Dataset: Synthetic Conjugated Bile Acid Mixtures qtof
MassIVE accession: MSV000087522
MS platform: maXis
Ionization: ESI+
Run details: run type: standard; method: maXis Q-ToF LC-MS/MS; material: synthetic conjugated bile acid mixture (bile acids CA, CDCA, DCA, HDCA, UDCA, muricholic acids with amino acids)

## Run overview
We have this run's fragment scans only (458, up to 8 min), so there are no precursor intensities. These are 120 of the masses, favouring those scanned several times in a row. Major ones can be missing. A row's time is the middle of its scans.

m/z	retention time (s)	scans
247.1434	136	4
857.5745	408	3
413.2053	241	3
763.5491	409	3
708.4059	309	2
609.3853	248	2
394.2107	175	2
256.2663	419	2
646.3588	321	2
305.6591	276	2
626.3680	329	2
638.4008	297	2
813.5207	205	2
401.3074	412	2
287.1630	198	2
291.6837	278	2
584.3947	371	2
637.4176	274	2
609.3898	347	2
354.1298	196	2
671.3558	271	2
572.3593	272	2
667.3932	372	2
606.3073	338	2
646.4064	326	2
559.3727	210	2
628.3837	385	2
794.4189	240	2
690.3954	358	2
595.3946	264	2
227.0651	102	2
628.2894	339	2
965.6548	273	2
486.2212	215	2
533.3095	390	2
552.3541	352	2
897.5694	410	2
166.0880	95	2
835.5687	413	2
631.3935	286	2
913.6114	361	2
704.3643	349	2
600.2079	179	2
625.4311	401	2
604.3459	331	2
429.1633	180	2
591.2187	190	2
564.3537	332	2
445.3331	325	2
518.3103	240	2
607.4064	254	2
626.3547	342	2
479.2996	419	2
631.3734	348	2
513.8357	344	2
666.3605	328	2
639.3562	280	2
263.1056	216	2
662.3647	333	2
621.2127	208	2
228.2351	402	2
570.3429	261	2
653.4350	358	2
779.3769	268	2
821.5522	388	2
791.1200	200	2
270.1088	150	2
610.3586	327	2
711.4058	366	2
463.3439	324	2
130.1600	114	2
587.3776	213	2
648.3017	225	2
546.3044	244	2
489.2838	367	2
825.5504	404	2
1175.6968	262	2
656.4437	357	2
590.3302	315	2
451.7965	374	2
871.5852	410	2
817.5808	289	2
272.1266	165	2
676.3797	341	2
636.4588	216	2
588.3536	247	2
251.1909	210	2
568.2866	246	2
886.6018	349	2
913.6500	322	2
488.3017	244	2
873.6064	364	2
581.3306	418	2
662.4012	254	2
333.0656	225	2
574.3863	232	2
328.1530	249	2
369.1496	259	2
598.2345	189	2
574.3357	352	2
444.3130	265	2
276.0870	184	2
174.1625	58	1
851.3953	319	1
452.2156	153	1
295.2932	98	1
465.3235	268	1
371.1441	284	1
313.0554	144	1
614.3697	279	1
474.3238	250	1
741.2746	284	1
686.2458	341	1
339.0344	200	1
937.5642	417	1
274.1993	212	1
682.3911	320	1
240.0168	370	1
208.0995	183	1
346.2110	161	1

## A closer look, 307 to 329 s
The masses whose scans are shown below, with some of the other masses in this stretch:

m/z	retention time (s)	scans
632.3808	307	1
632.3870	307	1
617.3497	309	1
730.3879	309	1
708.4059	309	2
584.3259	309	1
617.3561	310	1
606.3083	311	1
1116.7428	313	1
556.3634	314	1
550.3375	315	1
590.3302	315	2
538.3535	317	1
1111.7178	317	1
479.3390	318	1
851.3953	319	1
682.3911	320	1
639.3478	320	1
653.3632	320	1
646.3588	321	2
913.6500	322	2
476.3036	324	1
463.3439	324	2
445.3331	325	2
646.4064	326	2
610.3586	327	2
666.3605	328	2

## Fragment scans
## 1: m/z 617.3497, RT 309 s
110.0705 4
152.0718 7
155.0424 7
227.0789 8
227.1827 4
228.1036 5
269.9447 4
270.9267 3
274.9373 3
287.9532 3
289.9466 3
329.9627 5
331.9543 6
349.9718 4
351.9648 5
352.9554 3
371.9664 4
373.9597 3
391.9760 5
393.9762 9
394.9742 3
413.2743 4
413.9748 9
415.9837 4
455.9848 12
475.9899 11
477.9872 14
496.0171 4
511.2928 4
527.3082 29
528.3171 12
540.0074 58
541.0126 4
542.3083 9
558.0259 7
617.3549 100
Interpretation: Best ion formula, uncertain: C35H50N2NaO6+. A better scan would help confirm this.

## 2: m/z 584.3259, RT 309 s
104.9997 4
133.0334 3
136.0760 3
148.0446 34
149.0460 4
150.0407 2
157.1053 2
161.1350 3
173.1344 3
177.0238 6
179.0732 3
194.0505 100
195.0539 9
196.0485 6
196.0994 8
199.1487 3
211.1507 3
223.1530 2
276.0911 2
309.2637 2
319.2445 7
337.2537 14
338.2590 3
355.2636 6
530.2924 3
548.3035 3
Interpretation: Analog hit: Met-bMCA | CSCCC(NC(=O)CCC(C)C1CCC2C3C(O)C(O)C4CC(O)CCC4(C)C3CCC12C)C(=O)O | [M+H]+ | delta +43.9898 | +CO2. Ion C30H50NO8S+, neutral C30H49NO8S. Likely change: a carboxyl group added. The link is tentative.
Peak formulas, by exact mass: 548.3035: C30H46NO6S+ (2 H2O lost); 530.2924: C30H44NO5S+ (3 H2O lost); 355.2636: C24H35O2+; 309.2637: C20H37S+; 199.1487: C15H19+; 196.0485: C5H10NO7+; 194.0505: C6H12NO4S+; 177.0238: C6H9O4S+; 173.1344: C13H17+; 157.1053: C9H17S+; 150.0407: C4H8NO5+; 148.0446: C5H10NO2S+; 133.0334: C5H9O2S+

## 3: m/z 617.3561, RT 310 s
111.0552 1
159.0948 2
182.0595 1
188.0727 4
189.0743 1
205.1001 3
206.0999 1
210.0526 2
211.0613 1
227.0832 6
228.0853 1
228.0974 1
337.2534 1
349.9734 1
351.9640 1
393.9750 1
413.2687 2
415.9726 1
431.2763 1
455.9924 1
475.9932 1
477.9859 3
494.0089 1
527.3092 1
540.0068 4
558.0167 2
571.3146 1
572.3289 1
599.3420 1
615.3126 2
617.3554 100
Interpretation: [M+Na]+ of C35H50N2O6; probably Trp-CA, CC(CCC(=O)NC(Cc1c[nH]c2ccccc12)C(=O)O)C1CCC2C3C(O)CC4CC(O)CCC4(C)C3CC(O)C12C or a near isomer.
Peak formulas, by exact mass: 617.3554: precursor; 599.3420: C35H48N2NaO5+ (H2O lost); 571.3146: C33H44N2NaO5+ (C2H6O lost); 210.0526: C11H9NNaO2+; 206.0999: C15H12N+; 188.0727: C11H10NO2+
Candidates for C35H50N2O6 [M+Na]+, with the chance of each: Trp-CA, CC(CCC(=O)NC(Cc1c[nH]c2ccccc12)C(=O)O)C1CCC2C3C(O)CC4CC(O)CCC4(C)C3CC(O)C12C (17%); none of these (83%)

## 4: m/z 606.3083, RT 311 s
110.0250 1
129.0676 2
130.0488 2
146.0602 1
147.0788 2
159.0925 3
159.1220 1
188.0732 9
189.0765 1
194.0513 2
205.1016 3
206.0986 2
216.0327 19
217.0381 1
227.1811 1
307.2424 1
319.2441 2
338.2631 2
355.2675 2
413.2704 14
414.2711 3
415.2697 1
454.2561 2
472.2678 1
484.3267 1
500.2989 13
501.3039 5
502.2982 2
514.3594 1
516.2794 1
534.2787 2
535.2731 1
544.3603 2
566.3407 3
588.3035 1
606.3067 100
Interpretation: Appears at about the same time as scan 2, and together they fit one molecule, C30H49NO8S, as [M+H]+ there and [M+Na]+ here. So this ion is probably C30H49NNaO8S+.
Peak formulas, by exact mass: 606.3067: precursor; 588.3035: C30H47NNaO7S+ (H2O lost); 227.1811: C17H23+; 194.0513: C6H12NO4S+; 159.1220: C9H19S+; 147.0788: C8H12NaO+; 110.0250: C5H4NO2+

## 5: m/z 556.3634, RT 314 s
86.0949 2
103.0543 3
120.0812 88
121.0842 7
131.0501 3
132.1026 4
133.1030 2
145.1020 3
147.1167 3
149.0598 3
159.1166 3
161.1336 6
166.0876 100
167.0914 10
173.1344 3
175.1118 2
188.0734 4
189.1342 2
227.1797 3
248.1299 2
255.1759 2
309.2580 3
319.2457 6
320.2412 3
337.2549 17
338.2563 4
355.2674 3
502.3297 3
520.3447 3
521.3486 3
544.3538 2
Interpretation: Ion formula C33H50NO6+; adduct and structure open. Likely class: Steroids and steroid derivatives.
Peak formulas, by exact mass: 337.2549: C24H33O+; 319.2457: C24H31+; 188.0734: C11H10NO2+; 166.0876: C9H12NO2+; 161.1336: C12H17+; 132.1026: C6H14NO2+; 120.0812: C8H10N+

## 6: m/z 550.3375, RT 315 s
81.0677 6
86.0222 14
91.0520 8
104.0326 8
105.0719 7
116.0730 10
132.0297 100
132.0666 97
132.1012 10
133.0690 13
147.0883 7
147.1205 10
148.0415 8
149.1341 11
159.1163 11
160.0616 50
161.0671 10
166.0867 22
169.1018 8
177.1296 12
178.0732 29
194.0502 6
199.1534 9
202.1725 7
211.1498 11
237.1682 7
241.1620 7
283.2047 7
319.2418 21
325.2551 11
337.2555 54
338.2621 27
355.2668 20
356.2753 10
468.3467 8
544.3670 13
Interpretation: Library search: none. No confident formula. By mass alone: 149.1341 C11H17+, 116.0730 C5H10NO2+, 86.0222 C3H4NO2+.

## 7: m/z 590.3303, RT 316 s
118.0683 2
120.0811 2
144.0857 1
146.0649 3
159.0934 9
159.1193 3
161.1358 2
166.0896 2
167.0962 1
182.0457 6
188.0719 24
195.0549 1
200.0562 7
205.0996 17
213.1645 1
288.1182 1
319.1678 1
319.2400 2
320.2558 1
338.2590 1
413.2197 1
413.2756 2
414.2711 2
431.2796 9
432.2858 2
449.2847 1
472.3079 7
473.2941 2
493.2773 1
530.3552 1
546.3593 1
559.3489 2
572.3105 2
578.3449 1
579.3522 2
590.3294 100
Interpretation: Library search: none. Formula candidates: C28H52N3O6S2+ 0.09.

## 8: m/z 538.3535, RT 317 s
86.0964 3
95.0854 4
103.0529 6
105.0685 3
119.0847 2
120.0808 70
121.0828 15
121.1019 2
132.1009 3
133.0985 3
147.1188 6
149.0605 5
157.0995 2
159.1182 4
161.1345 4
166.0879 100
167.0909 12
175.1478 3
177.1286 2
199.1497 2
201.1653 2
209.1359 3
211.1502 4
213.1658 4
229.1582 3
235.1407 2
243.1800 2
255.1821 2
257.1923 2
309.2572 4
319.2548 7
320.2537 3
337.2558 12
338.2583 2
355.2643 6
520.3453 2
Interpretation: Best ion formula, uncertain: C33H48NO5+. Likely class: Steroids and steroid derivatives. A better scan would help confirm this.
Peak formulas, by exact mass: 355.2643: C24H35O2+ (C9H13NO3 lost); 337.2558: C24H33O+; 213.1658: C16H21+; 211.1502: C16H19+; 166.0879: C9H12NO2+; 149.0605: C9H9O2+; 147.1188: C11H15+; 120.0808: C8H10N+; 103.0529: C8H7+

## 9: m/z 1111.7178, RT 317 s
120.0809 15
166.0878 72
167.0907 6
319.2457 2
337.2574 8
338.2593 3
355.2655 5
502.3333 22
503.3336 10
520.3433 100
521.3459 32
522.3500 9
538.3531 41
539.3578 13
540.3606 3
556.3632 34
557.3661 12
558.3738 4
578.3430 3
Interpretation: Ion formula C66H99N2O12+; adduct and structure open. Some main peaks are unassigned, so the spectrum may be mixed.

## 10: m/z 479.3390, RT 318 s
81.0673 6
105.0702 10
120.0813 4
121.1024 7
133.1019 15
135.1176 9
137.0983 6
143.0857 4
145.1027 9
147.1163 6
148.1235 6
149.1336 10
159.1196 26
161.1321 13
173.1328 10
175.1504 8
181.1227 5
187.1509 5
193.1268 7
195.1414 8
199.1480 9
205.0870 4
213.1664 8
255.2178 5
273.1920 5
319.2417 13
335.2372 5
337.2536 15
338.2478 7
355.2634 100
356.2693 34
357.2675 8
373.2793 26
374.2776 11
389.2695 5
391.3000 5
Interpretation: [M+H]+ of C28H46O6; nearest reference CC(CCC(=O)OCC=CCO)C1CCC2C3C(O)C(O)C4CC(O)CCC4(C)C3CCC12C, or a close isomer.
Peak formulas, by exact mass: 373.2793: C24H37O3+ (C4H10O3 lost); 213.1664: C16H21+; 199.1480: C15H19+; 187.1509: C14H19+; 181.1227: C11H17O2+; 175.1504: C13H19+; 173.1328: C13H17+; 161.1321: C12H17+; 149.1336: C11H17+; 147.1163: C11H15+; 145.1027: C11H13+; 135.1176: C10H15+; 133.1019: C10H13+; 121.1024: C9H13+; 105.0702: C8H9+

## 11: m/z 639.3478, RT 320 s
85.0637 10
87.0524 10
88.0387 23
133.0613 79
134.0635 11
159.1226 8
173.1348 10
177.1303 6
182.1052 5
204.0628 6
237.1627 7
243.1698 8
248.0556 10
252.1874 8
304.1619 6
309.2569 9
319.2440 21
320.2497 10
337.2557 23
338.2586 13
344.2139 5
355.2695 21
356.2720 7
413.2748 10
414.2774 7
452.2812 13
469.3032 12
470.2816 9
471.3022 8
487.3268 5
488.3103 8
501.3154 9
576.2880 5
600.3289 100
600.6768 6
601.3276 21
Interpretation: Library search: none. No confident formula. By mass alone: 88.0387 C3H6NO2+.

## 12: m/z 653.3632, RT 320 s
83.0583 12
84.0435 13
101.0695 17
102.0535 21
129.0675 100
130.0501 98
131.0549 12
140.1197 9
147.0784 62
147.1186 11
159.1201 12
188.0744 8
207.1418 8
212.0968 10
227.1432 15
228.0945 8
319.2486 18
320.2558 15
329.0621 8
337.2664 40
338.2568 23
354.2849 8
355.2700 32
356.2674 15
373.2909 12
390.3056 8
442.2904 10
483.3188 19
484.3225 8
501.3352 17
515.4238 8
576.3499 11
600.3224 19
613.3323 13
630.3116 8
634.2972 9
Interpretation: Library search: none. No confident formula.

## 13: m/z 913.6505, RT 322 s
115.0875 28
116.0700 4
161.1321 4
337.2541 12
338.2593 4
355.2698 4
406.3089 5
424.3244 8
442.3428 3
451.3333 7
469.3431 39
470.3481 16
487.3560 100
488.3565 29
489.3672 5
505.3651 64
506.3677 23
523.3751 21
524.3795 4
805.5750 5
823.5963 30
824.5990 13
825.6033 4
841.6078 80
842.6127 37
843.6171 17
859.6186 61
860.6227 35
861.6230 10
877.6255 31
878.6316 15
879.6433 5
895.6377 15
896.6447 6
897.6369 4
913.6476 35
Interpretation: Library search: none. No confident formula. Precursor loses H2O to 895.6377, 2 H2O to 877.6255, 3 H2O to 859.6186. By mass alone: 115.0875 C5H11N2O+.

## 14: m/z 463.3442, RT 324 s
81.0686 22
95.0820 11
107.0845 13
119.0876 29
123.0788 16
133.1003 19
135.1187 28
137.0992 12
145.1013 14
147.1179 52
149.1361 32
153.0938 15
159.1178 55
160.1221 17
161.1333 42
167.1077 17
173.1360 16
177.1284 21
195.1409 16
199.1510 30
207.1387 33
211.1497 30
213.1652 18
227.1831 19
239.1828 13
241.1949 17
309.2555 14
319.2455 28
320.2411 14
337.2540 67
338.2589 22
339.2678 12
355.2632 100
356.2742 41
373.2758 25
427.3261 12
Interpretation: Ion C28H47O5+, likely [M+H]+ of C28H46O5; structure open. Likely class: Steroids and steroid derivatives.
Peak formulas, by exact mass: 427.3261: C28H43O3+ (2 H2O lost); 373.2758: C24H37O3+ (C4H10O2 lost); 241.1949: C18H25+; 239.1828: C18H23+; 227.1831: C17H23+; 213.1652: C16H21+; 211.1497: C16H19+; 207.1387: C13H19O2+; 199.1510: C15H19+; 195.1409: C12H19O2+; 177.1284: C12H17O+; 167.1077: C10H15O2+; 161.1333: C12H17+; 159.1178: C12H15+; 147.1179: C11H15+; 145.1013: C11H13+; 135.1187: C10H15+; 133.1003: C10H13+; 119.0876: C9H11+; 107.0845: C8H11+; 81.0686: C6H9+
Candidates for C28H46O5 [M+H]+, with the chance of each: CCC(CO)OC(=O)CCC(C)C1CCC2C3CC(=O)C4CC(O)CCC4(C)C3CCC12C (in silico) (8%); CC(O)C(C)OC(=O)CCC(C)C1CCC2C3CC(=O)C4CC(O)CCC4(C)C3CCC12C (5%); CCC(O)COC(=O)CCC(C)C1CCC2C3CC(=O)C4CC(O)CCC4(C)C3CCC12C (in silico) (4%); none of these (83%)

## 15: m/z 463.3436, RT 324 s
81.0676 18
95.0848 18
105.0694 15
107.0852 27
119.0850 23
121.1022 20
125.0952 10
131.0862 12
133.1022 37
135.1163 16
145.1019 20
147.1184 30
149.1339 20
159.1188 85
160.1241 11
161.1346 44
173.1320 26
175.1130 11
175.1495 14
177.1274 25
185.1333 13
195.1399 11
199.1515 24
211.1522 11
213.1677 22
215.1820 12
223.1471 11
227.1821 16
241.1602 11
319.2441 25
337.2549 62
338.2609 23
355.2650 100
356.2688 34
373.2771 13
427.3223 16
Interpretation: Ion C28H47O5+, likely [M+H]+ of C28H46O5; structure open. Likely class: Steroids and steroid derivatives.
Peak formulas, by exact mass: 427.3223: C28H43O3+ (2 H2O lost); 373.2771: C24H37O3+ (C4H10O2 lost); 241.1602: C17H21O+; 227.1821: C17H23+; 223.1471: C17H19+; 215.1820: C16H23+; 199.1515: C15H19+; 195.1399: C12H19O2+; 185.1333: C14H17+; 177.1274: C12H17O+; 175.1495: C13H19+; 175.1130: C12H15O+; 173.1320: C13H17+; 161.1346: C12H17+; 159.1188: C12H15+; 149.1339: C11H17+; 147.1184: C11H15+; 145.1019: C11H13+; 135.1163: C10H15+; 133.1022: C10H13+; 131.0862: C10H11+; 125.0952: C8H13O+; 121.1022: C9H13+; 119.0850: C9H11+; 107.0852: C8H11+; 105.0694: C8H9+; 95.0848: C7H11+
Candidates for C28H46O5 [M+H]+, with the chance of each: CCC(CO)OC(=O)CCC(C)C1CCC2C3CC(=O)C4CC(O)CCC4(C)C3CCC12C (in silico) (8%); CC(O)C(C)OC(=O)CCC(C)C1CCC2C3CC(=O)C4CC(O)CCC4(C)C3CCC12C (5%); CCC(O)COC(=O)CCC(C)C1CCC2C3CC(=O)C4CC(O)CCC4(C)C3CCC12C (in silico) (4%); none of these (83%)

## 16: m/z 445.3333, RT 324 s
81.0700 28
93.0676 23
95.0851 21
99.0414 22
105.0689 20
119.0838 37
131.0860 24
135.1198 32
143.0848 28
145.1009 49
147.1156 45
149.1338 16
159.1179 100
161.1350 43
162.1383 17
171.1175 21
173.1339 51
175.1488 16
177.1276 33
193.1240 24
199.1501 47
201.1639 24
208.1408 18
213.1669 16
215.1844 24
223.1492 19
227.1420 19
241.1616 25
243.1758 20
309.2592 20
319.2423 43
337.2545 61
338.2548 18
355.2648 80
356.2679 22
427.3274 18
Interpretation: Comes out with scan 14, and together they fit one molecule, C28H46O5, as [M+H]+ there and [M+H-H2O]+ here. The ion is then C28H45O4+.
Peak formulas, by exact mass: 427.3274: C28H43O3+ (H2O lost); 355.2648: C24H35O2+ (C4H10O2 lost); 241.1616: C17H21O+; 227.1420: C16H19O+; 223.1492: C17H19+; 213.1669: C16H21+; 201.1639: C15H21+; 199.1501: C15H19+; 177.1276: C12H17O+; 175.1488: C13H19+; 173.1339: C13H17+; 171.1175: C13H15+; 161.1350: C12H17+; 159.1179: C12H15+; 149.1338: C11H17+; 145.1009: C11H13+; 143.0848: C11H11+; 131.0860: C10H11+; 105.0689: C8H9+; 95.0851: C7H11+; 81.0700: C6H9+

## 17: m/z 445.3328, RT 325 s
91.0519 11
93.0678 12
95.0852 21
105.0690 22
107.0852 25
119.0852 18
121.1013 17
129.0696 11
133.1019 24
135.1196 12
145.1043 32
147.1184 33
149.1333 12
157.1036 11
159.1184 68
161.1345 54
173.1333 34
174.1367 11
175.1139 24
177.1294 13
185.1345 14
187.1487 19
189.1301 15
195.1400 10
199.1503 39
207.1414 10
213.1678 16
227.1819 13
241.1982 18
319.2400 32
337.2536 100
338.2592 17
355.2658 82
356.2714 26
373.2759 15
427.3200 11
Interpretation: Elutes with scan 14, and the two masses fit one molecule, C28H46O5, as [M+H]+ there and [M+H-H2O]+ here. The ion is then C28H45O4+.
Peak formulas, by exact mass: 427.3200: C28H43O3+ (H2O lost); 373.2759: C24H37O3+ (C4H8O lost); 355.2658: C24H35O2+ (C4H10O2 lost); 241.1982: C18H25+; 227.1819: C17H23+; 207.1414: C13H19O2+; 199.1503: C15H19+; 195.1400: C12H19O2+; 187.1487: C14H19+; 185.1345: C14H17+; 177.1294: C12H17O+; 175.1139: C12H15O+; 173.1333: C13H17+; 161.1345: C12H17+; 159.1184: C12H15+; 157.1036: C12H13+; 149.1333: C11H17+; 147.1184: C11H15+; 133.1019: C10H13+; 121.1013: C9H13+; 119.0852: C9H11+; 107.0852: C8H11+; 105.0690: C8H9+; 95.0852: C7H11+

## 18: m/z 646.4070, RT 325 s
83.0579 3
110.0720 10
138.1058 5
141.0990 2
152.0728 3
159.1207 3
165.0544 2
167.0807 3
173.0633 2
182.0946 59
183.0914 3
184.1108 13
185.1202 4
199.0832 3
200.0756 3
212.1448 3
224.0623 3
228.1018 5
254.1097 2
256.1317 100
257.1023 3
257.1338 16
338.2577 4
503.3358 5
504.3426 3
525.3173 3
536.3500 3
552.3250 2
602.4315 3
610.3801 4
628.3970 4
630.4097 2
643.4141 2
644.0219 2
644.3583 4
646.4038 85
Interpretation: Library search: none. Formula candidates: C40H56NO6+ 0.21; C35H56N3O8+ 0.14.

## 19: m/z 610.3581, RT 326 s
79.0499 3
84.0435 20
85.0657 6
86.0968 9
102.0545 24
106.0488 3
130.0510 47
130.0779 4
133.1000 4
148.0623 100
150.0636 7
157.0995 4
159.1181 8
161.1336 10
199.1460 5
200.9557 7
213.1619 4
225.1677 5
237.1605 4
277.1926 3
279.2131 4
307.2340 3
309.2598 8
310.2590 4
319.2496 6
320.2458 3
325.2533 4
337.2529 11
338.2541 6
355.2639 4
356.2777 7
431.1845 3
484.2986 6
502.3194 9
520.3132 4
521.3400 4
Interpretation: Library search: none. No confident formula. By mass alone: 102.0545 C4H8NO2+, 86.0968 C5H12N+.

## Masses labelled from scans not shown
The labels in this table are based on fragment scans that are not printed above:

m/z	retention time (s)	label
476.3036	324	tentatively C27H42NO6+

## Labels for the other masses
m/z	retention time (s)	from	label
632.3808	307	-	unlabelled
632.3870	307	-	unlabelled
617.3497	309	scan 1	tentatively C35H50N2NaO6+
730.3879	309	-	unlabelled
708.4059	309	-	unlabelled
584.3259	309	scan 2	probably C30H49NO8S [M+H]+
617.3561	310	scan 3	likely Trp-CA or an isomer, C35H50N2O6 [M+Na]+
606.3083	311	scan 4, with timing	probably [M+Na]+ of the molecule that gives 584.3259 (C30H49NO8S)
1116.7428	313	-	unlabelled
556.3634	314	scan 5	C33H50NO6+
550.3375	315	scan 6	unlabelled
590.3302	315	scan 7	unlabelled
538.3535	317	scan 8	tentatively C33H48NO5+
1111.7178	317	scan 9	probably C66H99N2O12+ (the spectrum may be mixed)
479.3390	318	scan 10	tentatively CC(CCC(=O)OCC=CCO)C1CCC2C3C(O)C(O)C4CC(O)CCC4(C)C3CCC12C or an isomer, C28H46O6 [M+H]+
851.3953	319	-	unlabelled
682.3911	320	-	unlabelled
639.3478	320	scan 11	unlabelled
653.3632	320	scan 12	unlabelled
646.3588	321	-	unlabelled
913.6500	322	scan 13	unlabelled
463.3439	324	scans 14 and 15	probably C28H46O5 [M+H]+
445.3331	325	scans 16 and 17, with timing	probably [M+H-H2O]+ of the molecule that gives 463.3439 (C28H46O5)
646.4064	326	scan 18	unlabelled
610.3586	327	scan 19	unlabelled
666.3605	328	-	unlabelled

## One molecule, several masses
- At 309 s, 2 masses probably come from one molecule, C30H49NO8S: 584.3259 [M+H]+ and 606.3083 [M+Na]+.
- At 324 s, 2 masses probably come from one molecule, C28H46O5: 463.3439 [M+H]+ and 445.3331 [M+H-H2O]+.